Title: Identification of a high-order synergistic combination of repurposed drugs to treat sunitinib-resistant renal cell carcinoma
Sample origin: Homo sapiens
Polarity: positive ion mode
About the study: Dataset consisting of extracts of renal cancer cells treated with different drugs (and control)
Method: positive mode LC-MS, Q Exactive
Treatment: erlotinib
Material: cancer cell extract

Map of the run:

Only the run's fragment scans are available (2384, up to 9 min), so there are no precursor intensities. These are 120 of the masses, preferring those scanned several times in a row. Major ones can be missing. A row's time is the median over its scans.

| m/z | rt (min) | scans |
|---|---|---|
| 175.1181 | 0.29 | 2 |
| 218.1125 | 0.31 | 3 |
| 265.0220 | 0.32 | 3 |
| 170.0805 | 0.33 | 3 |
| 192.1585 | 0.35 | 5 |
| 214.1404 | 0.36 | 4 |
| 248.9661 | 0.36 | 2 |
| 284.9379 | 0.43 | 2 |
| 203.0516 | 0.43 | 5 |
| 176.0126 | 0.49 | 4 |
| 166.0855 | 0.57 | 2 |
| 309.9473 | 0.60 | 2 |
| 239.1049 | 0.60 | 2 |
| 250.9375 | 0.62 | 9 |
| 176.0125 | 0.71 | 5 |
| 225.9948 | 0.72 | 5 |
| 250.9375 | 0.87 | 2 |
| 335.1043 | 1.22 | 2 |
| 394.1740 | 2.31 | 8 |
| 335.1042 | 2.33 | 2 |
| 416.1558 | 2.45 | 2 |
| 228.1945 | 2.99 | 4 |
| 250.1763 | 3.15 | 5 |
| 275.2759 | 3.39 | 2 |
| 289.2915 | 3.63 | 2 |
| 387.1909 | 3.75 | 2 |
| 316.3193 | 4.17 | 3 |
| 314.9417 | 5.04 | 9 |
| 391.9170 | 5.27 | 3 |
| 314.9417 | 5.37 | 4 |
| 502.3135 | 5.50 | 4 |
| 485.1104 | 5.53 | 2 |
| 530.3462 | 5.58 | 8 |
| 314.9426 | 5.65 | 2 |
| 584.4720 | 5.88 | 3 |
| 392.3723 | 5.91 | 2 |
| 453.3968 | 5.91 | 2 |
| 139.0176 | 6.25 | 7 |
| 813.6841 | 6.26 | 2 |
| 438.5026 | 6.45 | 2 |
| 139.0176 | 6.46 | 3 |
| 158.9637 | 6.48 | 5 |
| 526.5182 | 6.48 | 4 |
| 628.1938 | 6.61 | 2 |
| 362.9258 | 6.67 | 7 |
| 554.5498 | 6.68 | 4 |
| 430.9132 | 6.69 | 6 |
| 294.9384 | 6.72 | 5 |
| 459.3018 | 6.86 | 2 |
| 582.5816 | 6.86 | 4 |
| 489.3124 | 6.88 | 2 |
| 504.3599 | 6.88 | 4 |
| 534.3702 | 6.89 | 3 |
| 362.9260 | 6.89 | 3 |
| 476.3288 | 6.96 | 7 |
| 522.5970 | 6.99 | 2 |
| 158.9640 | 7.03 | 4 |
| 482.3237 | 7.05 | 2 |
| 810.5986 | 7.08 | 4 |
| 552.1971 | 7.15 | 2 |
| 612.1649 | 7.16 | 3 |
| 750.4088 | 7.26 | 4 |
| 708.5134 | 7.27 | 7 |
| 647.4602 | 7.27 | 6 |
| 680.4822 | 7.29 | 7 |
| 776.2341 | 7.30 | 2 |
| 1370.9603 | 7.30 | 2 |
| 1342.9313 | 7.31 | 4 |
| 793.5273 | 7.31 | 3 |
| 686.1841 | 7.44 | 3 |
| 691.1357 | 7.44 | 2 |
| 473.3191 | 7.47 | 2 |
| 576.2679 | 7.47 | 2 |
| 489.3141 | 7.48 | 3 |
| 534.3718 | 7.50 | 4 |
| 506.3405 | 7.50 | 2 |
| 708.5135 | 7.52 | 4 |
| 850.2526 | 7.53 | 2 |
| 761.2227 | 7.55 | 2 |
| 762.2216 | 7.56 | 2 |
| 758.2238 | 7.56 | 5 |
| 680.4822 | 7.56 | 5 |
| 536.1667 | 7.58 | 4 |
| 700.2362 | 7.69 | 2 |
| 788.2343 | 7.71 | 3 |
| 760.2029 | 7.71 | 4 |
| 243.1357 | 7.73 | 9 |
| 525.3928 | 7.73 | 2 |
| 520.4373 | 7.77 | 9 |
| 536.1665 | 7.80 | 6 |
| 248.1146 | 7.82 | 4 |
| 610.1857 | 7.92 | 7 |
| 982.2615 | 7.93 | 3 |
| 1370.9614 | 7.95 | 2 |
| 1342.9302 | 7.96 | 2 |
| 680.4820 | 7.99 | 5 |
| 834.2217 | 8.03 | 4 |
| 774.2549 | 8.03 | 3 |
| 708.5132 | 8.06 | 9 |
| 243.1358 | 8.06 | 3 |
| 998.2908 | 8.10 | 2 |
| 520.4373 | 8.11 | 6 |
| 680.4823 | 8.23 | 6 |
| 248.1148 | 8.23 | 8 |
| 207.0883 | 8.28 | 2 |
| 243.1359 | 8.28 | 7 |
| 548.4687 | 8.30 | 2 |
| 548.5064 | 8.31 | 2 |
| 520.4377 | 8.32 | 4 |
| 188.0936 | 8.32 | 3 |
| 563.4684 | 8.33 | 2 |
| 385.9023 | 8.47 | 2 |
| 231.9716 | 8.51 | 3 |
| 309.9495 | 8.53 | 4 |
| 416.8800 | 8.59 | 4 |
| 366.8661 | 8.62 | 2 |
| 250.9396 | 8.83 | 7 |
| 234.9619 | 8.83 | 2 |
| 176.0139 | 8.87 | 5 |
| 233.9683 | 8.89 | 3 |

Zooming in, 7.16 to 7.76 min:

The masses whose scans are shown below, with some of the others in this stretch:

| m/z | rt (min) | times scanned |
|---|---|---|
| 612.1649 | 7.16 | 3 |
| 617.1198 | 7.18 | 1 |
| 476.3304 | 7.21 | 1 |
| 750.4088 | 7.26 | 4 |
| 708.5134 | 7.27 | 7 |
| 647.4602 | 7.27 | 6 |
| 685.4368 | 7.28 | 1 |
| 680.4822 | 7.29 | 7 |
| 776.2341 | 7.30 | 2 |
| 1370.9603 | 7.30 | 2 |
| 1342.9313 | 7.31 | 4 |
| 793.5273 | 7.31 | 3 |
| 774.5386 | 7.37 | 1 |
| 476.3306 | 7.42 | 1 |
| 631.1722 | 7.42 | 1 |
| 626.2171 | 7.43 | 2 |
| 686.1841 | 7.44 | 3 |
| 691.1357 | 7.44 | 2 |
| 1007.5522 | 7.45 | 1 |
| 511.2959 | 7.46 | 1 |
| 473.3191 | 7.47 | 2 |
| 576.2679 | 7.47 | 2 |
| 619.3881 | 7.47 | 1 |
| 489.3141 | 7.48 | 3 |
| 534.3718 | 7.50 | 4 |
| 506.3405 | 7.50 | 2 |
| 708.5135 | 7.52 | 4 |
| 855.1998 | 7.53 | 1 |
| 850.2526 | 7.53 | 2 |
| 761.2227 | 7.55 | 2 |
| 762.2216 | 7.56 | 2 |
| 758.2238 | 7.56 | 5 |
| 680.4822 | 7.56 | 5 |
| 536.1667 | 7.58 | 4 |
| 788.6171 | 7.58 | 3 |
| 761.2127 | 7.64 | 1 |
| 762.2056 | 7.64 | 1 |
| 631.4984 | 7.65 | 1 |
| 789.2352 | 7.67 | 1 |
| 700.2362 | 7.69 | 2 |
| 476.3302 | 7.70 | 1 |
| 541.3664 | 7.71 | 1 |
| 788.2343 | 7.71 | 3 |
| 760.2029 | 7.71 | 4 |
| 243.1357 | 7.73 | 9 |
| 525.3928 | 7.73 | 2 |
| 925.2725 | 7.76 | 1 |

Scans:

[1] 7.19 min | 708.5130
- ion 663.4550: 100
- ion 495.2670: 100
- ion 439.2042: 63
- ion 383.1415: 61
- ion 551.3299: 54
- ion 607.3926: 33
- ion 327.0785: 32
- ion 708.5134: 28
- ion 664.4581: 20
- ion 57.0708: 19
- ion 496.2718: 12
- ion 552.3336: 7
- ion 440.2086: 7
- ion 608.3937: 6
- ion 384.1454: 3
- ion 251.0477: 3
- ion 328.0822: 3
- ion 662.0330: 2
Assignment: Mass differences fit C2H7N to 663.4550. Formula candidates: C37H75NO9P+, score 0.27.

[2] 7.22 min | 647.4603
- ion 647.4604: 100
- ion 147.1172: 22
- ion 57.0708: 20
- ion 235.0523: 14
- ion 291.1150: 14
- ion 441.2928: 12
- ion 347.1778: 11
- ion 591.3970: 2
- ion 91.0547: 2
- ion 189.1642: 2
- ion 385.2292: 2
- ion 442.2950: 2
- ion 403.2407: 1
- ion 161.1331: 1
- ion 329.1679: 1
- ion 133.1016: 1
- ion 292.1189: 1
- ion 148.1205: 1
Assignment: Tentatively Irgafos 168, CC(C)(C)c1ccc(OP(Oc2ccc(C(C)(C)C)cc2C(C)(C)C)Oc2ccc(C(C)(C)C)cc2C(C)(C)C)c(C(C)(C)C)c1 (C42H63O3P, [M+H]+).
Possible structures for C42H63O3P [M+H]+ (probability):
Irgafos 168, CC(C)(C)c1ccc(OP(Oc2ccc(C(C)(C)C)cc2C(C)(C)C)Oc2ccc(C(C)(C)C)cc2C(C)(C)C)c(C(C)(C)C)c1, p=0.51
tris(3,5-ditert-butylphenyl) phosphite, CC(C)(C)c1cc(OP(Oc2cc(C(C)(C)C)cc(C(C)(C)C)c2)Oc2cc(C(C)(C)C)cc(C(C)(C)C)c2)cc(C(C)(C)C)c1, p=0.07
other, p=0.42
Peak assignments:
57.0708: C4H9+
91.0547: C7H7+
133.1016: C10H13+
147.1172: C11H15+
161.1331: C12H17+
189.1642: C14H21+
403.2407: C24H36O3P+
591.3970: C38H56O3P+
647.4604: C42H64O3P+ (precursor)

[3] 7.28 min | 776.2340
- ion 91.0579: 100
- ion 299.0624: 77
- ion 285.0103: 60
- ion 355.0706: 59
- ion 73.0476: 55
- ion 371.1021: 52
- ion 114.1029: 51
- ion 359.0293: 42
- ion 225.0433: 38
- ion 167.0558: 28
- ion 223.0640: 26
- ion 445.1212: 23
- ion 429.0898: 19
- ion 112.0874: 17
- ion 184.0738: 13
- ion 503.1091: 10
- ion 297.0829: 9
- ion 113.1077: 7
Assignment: Reads as siloxane background ion.

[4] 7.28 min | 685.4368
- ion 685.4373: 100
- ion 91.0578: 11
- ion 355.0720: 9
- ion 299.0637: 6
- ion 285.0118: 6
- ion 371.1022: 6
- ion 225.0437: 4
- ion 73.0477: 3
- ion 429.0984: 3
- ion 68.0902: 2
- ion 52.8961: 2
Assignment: Reads as siloxane background ion.

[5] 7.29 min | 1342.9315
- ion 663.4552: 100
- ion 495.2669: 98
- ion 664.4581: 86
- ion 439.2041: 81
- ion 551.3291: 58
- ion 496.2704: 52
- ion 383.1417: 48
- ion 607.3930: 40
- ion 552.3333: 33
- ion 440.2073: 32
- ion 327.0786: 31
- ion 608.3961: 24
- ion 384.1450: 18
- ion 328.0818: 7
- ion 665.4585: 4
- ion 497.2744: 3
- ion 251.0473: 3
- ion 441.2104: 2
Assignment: The ion is C84H130NO8P2+. This ion alone may not settle the call.

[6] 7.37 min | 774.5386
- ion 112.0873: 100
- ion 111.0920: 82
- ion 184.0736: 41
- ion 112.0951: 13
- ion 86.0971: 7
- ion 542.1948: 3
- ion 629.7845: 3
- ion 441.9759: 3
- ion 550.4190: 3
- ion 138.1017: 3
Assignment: No confident match or formula.

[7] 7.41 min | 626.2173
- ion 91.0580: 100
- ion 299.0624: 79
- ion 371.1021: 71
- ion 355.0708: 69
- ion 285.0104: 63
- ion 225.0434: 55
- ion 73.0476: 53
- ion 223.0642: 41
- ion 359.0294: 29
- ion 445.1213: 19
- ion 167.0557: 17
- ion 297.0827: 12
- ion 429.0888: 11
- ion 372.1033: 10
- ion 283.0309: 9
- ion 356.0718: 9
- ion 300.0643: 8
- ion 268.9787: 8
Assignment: Reads as siloxane background ion.

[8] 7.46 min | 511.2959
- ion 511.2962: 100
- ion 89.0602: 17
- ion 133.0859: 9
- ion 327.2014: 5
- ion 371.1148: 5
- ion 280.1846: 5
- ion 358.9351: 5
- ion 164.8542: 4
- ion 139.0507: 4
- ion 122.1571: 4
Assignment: The ion is C29H45NaO4P+. This ion alone may not settle the call.

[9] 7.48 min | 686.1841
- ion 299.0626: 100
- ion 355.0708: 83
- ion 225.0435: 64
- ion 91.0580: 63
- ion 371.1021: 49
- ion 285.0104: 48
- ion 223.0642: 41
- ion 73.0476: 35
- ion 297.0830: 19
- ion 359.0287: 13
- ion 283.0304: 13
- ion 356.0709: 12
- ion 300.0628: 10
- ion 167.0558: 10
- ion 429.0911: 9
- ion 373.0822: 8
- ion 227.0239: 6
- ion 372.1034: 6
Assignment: Reads as siloxane background ion.

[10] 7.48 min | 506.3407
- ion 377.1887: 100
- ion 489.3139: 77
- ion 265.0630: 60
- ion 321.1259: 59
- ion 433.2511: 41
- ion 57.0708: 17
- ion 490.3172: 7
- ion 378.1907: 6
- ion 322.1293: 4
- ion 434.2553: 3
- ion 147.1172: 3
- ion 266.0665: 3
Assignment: Tentatively bis(2,4-ditert-butylphenyl) methyl phosphate, COP(=O)(Oc1ccc(C(C)(C)C)cc1C(C)(C)C)Oc1ccc(C(C)(C)C)cc1C(C)(C)C (C29H45O4P, [M+NH4]+).
Possible structures for C29H45O4P [M+NH4]+ (probability):
bis(2,4-ditert-butylphenyl) methyl phosphate, COP(=O)(Oc1ccc(C(C)(C)C)cc1C(C)(C)C)Oc1ccc(C(C)(C)C)cc1C(C)(C)C, p=0.64
other, p=0.36
Peak assignments:
57.0708: C4H9+
321.1259: C17H22O4P+
377.1887: C21H30O4P+
433.2511: C25H38O4P+
489.3139: C29H46O4P+

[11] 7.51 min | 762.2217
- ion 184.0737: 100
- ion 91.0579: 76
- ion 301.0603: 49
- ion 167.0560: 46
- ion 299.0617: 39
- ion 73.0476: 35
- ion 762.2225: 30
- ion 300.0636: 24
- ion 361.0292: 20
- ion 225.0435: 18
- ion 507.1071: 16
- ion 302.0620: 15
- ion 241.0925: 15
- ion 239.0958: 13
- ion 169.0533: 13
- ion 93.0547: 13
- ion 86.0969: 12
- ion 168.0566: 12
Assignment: Unassigned.

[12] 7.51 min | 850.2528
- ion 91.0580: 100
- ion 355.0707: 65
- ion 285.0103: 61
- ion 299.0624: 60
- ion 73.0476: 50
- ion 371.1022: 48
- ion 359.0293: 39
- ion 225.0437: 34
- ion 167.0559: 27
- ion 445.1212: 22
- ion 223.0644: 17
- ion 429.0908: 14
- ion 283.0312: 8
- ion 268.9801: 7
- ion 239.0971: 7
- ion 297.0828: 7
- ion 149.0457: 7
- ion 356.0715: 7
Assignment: Reads as siloxane background ion.

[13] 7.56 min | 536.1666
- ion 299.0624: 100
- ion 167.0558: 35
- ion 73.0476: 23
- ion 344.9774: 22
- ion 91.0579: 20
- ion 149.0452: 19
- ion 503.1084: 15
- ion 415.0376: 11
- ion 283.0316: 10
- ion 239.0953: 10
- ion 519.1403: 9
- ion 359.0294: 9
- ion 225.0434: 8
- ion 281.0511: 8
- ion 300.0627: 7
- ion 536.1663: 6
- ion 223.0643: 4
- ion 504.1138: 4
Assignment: Reads as siloxane background ion.

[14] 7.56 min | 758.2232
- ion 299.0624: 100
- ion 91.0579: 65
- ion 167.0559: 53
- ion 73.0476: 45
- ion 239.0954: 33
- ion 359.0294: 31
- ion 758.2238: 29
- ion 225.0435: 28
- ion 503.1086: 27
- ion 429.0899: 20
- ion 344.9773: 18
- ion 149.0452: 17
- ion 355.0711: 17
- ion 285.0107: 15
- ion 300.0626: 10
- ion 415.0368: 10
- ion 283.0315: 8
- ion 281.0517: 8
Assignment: Reads as siloxane background ion.

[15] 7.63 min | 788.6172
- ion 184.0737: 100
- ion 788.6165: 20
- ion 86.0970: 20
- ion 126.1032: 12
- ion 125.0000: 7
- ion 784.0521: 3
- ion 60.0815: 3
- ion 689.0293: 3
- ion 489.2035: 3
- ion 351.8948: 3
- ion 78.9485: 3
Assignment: PC 36:1, C44H86NO8P, [M+H]+; phosphatidylcholine by its class-specific fragments.
Peak assignments:
86.0970: C5H12N+
125.0000: C2H6O4P+
788.6165: C44H87NO8P+ (precursor)

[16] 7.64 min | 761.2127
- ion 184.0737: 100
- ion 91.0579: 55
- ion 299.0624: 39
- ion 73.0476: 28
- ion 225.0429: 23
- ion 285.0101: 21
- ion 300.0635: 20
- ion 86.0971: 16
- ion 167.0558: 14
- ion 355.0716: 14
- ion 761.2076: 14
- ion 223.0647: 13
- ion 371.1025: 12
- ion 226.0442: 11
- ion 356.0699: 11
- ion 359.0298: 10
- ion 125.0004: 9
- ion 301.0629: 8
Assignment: Not annotated.

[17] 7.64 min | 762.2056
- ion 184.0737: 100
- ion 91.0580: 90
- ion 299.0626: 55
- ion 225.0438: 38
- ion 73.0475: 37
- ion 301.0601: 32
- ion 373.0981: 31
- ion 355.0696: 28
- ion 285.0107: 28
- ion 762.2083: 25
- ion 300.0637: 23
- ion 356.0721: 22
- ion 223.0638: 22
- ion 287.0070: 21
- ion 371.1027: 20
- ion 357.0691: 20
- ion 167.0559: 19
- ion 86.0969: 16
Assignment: No confident match or formula.

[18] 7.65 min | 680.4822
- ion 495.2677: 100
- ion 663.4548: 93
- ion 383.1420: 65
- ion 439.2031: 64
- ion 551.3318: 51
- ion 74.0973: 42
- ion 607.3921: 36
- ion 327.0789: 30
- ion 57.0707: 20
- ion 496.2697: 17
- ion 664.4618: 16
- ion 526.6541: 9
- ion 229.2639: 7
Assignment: The ion is C42H67NO4P+.
Peak assignments:
57.0707: C4H9+
383.1420: C22H24O4P+
439.2031: C26H32O4P+
495.2677: C30H40O4P+
551.3318: C34H48O4P+
607.3921: C38H56O4P+
663.4548: C42H64O4P+

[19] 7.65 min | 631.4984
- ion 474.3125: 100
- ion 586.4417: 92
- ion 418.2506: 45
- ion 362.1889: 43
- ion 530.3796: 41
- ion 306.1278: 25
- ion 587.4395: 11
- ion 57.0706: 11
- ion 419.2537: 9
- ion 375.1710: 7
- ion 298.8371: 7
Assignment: Mass differences fit C2H7N to 586.4417.

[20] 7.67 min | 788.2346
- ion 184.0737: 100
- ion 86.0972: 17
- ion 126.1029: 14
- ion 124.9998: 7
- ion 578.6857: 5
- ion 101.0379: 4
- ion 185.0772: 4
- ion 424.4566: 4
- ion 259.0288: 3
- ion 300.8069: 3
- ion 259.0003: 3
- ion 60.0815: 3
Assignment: Reads as siloxane background ion. This scan alone may not settle the call.

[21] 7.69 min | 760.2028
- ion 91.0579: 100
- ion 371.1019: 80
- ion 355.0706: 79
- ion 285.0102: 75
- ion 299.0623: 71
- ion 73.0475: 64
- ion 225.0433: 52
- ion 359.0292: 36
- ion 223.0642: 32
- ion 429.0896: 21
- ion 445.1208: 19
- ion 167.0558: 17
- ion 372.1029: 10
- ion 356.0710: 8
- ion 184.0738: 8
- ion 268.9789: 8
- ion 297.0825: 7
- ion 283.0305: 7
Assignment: Reads as siloxane background ion.

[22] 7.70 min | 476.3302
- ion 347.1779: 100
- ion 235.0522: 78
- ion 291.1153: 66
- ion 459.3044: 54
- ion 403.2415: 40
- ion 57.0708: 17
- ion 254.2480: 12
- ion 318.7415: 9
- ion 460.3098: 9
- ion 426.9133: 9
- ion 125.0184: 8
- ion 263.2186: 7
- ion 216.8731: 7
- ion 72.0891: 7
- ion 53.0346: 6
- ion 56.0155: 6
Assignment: Tentatively bis(2,4-ditert-butylphenyl) hydrogen phosphite, CC(C)(C)c1ccc(OP(O)Oc2ccc(C(C)(C)C)cc2C(C)(C)C)c(C(C)(C)C)c1 (C28H43O3P, [M+NH4]+).
Possible structures for C28H43O3P [M+NH4]+ (probability):
bis(2,4-ditert-butylphenyl) hydrogen phosphite, CC(C)(C)c1ccc(OP(O)Oc2ccc(C(C)(C)C)cc2C(C)(C)C)c(C(C)(C)C)c1, p=0.55
other, p=0.45
Peak assignments:
57.0708: C4H9+
291.1153: C16H20O3P+
347.1779: C20H28O3P+
403.2415: C24H36O3P+
459.3044: C28H44O3P+

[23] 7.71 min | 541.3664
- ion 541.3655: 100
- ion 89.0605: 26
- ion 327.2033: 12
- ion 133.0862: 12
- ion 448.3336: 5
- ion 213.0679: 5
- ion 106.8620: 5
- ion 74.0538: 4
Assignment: C32H54KO4+; most likely C32H54O4 as [M+K]+. No structure assigned. This ion alone may not settle the call.

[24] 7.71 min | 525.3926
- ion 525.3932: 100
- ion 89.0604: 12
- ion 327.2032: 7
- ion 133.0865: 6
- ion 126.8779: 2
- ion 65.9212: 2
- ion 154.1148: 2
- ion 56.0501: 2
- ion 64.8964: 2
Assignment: Comes out with scan 23, and the two masses fit one molecule, C32H54O4, as [M+K]+ there and [M+Na]+ here. The ion is then C32H54NaO4+.

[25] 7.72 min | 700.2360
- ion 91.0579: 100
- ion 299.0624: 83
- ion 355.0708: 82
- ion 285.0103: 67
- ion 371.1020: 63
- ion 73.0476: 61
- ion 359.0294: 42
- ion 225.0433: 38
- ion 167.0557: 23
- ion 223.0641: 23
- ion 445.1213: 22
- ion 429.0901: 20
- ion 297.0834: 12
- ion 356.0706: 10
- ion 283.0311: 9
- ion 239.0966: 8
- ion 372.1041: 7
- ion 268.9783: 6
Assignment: Reads as siloxane background ion.

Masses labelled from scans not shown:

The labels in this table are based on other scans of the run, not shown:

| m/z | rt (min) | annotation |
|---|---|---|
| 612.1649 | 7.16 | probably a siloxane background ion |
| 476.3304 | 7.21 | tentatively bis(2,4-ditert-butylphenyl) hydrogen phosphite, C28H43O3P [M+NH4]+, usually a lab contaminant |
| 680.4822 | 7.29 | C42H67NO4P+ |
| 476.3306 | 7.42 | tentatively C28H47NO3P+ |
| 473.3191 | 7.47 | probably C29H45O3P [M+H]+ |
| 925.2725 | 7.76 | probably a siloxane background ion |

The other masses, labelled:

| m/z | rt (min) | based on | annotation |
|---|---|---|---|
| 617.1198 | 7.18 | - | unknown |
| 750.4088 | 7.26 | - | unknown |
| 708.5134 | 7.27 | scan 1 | unknown |
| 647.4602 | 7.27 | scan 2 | tentatively Irgafos 168, C42H63O3P [M+H]+, usually a lab contaminant |
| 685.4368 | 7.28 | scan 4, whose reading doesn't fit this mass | unknown |
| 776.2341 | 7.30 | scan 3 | probably a siloxane background ion |
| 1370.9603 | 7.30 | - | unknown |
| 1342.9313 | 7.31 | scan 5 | probably C84H130NO8P2+ |
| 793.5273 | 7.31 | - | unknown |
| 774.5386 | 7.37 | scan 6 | unknown |
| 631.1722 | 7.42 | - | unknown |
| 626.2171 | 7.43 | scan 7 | probably a siloxane background ion |
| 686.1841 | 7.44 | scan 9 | probably a siloxane background ion |
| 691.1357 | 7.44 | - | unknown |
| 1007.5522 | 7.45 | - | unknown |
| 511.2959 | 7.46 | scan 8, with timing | probably [M+Na]+ of the molecule that gives 506.3405 (tentatively bis(2,4-ditert-butylphenyl) methyl phosphate), usually a lab contaminant |
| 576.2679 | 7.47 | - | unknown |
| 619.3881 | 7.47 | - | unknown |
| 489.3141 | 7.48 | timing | probably [M+H]+ of the molecule that gives 506.3405 (tentatively bis(2,4-ditert-butylphenyl) methyl phosphate), usually a lab contaminant |
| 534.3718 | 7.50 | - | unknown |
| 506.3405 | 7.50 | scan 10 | tentatively bis(2,4-ditert-butylphenyl) methyl phosphate, C29H45O4P [M+NH4]+, usually a lab contaminant |
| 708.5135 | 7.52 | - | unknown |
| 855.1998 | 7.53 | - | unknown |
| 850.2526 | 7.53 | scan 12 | probably a siloxane background ion |
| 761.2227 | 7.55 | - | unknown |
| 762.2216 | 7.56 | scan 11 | unknown |
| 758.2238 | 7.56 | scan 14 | probably a siloxane background ion |
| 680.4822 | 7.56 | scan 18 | C42H67NO4P+ |
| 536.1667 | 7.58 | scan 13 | probably a siloxane background ion |
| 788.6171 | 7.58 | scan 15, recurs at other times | PC 36:1, C44H86NO8P [M+H]+ (perhaps background, or a peak's tail) |
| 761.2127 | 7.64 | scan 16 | unknown |
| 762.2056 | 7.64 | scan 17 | unknown |
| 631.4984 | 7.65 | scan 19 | unknown |
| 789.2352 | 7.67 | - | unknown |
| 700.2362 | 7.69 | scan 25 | probably a siloxane background ion |
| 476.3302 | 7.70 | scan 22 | tentatively bis(2,4-ditert-butylphenyl) hydrogen phosphite, C28H43O3P [M+NH4]+, usually a lab contaminant |
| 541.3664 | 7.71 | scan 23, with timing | probably [M+K]+ of the molecule that gives 525.3928 (C32H54O4) |
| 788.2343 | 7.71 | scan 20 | probably a siloxane background ion |
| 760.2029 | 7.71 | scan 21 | probably a siloxane background ion |
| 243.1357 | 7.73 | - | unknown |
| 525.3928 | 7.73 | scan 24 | probably C32H54O4 [M+Na]+ |

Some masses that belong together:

- At 7.50 min, 3 masses probably come from one molecule, tentatively bis(2,4-ditert-butylphenyl) methyl phosphate (C29H45O4P), usually a lab contaminant: 506.3405 [M+NH4]+, 489.3141 [M+H]+ and 511.2959 [M+Na]+.
- At 7.73 min, 2 masses probably come from one molecule, C32H54O4: 525.3928 [M+Na]+ and 541.3664 [M+K]+.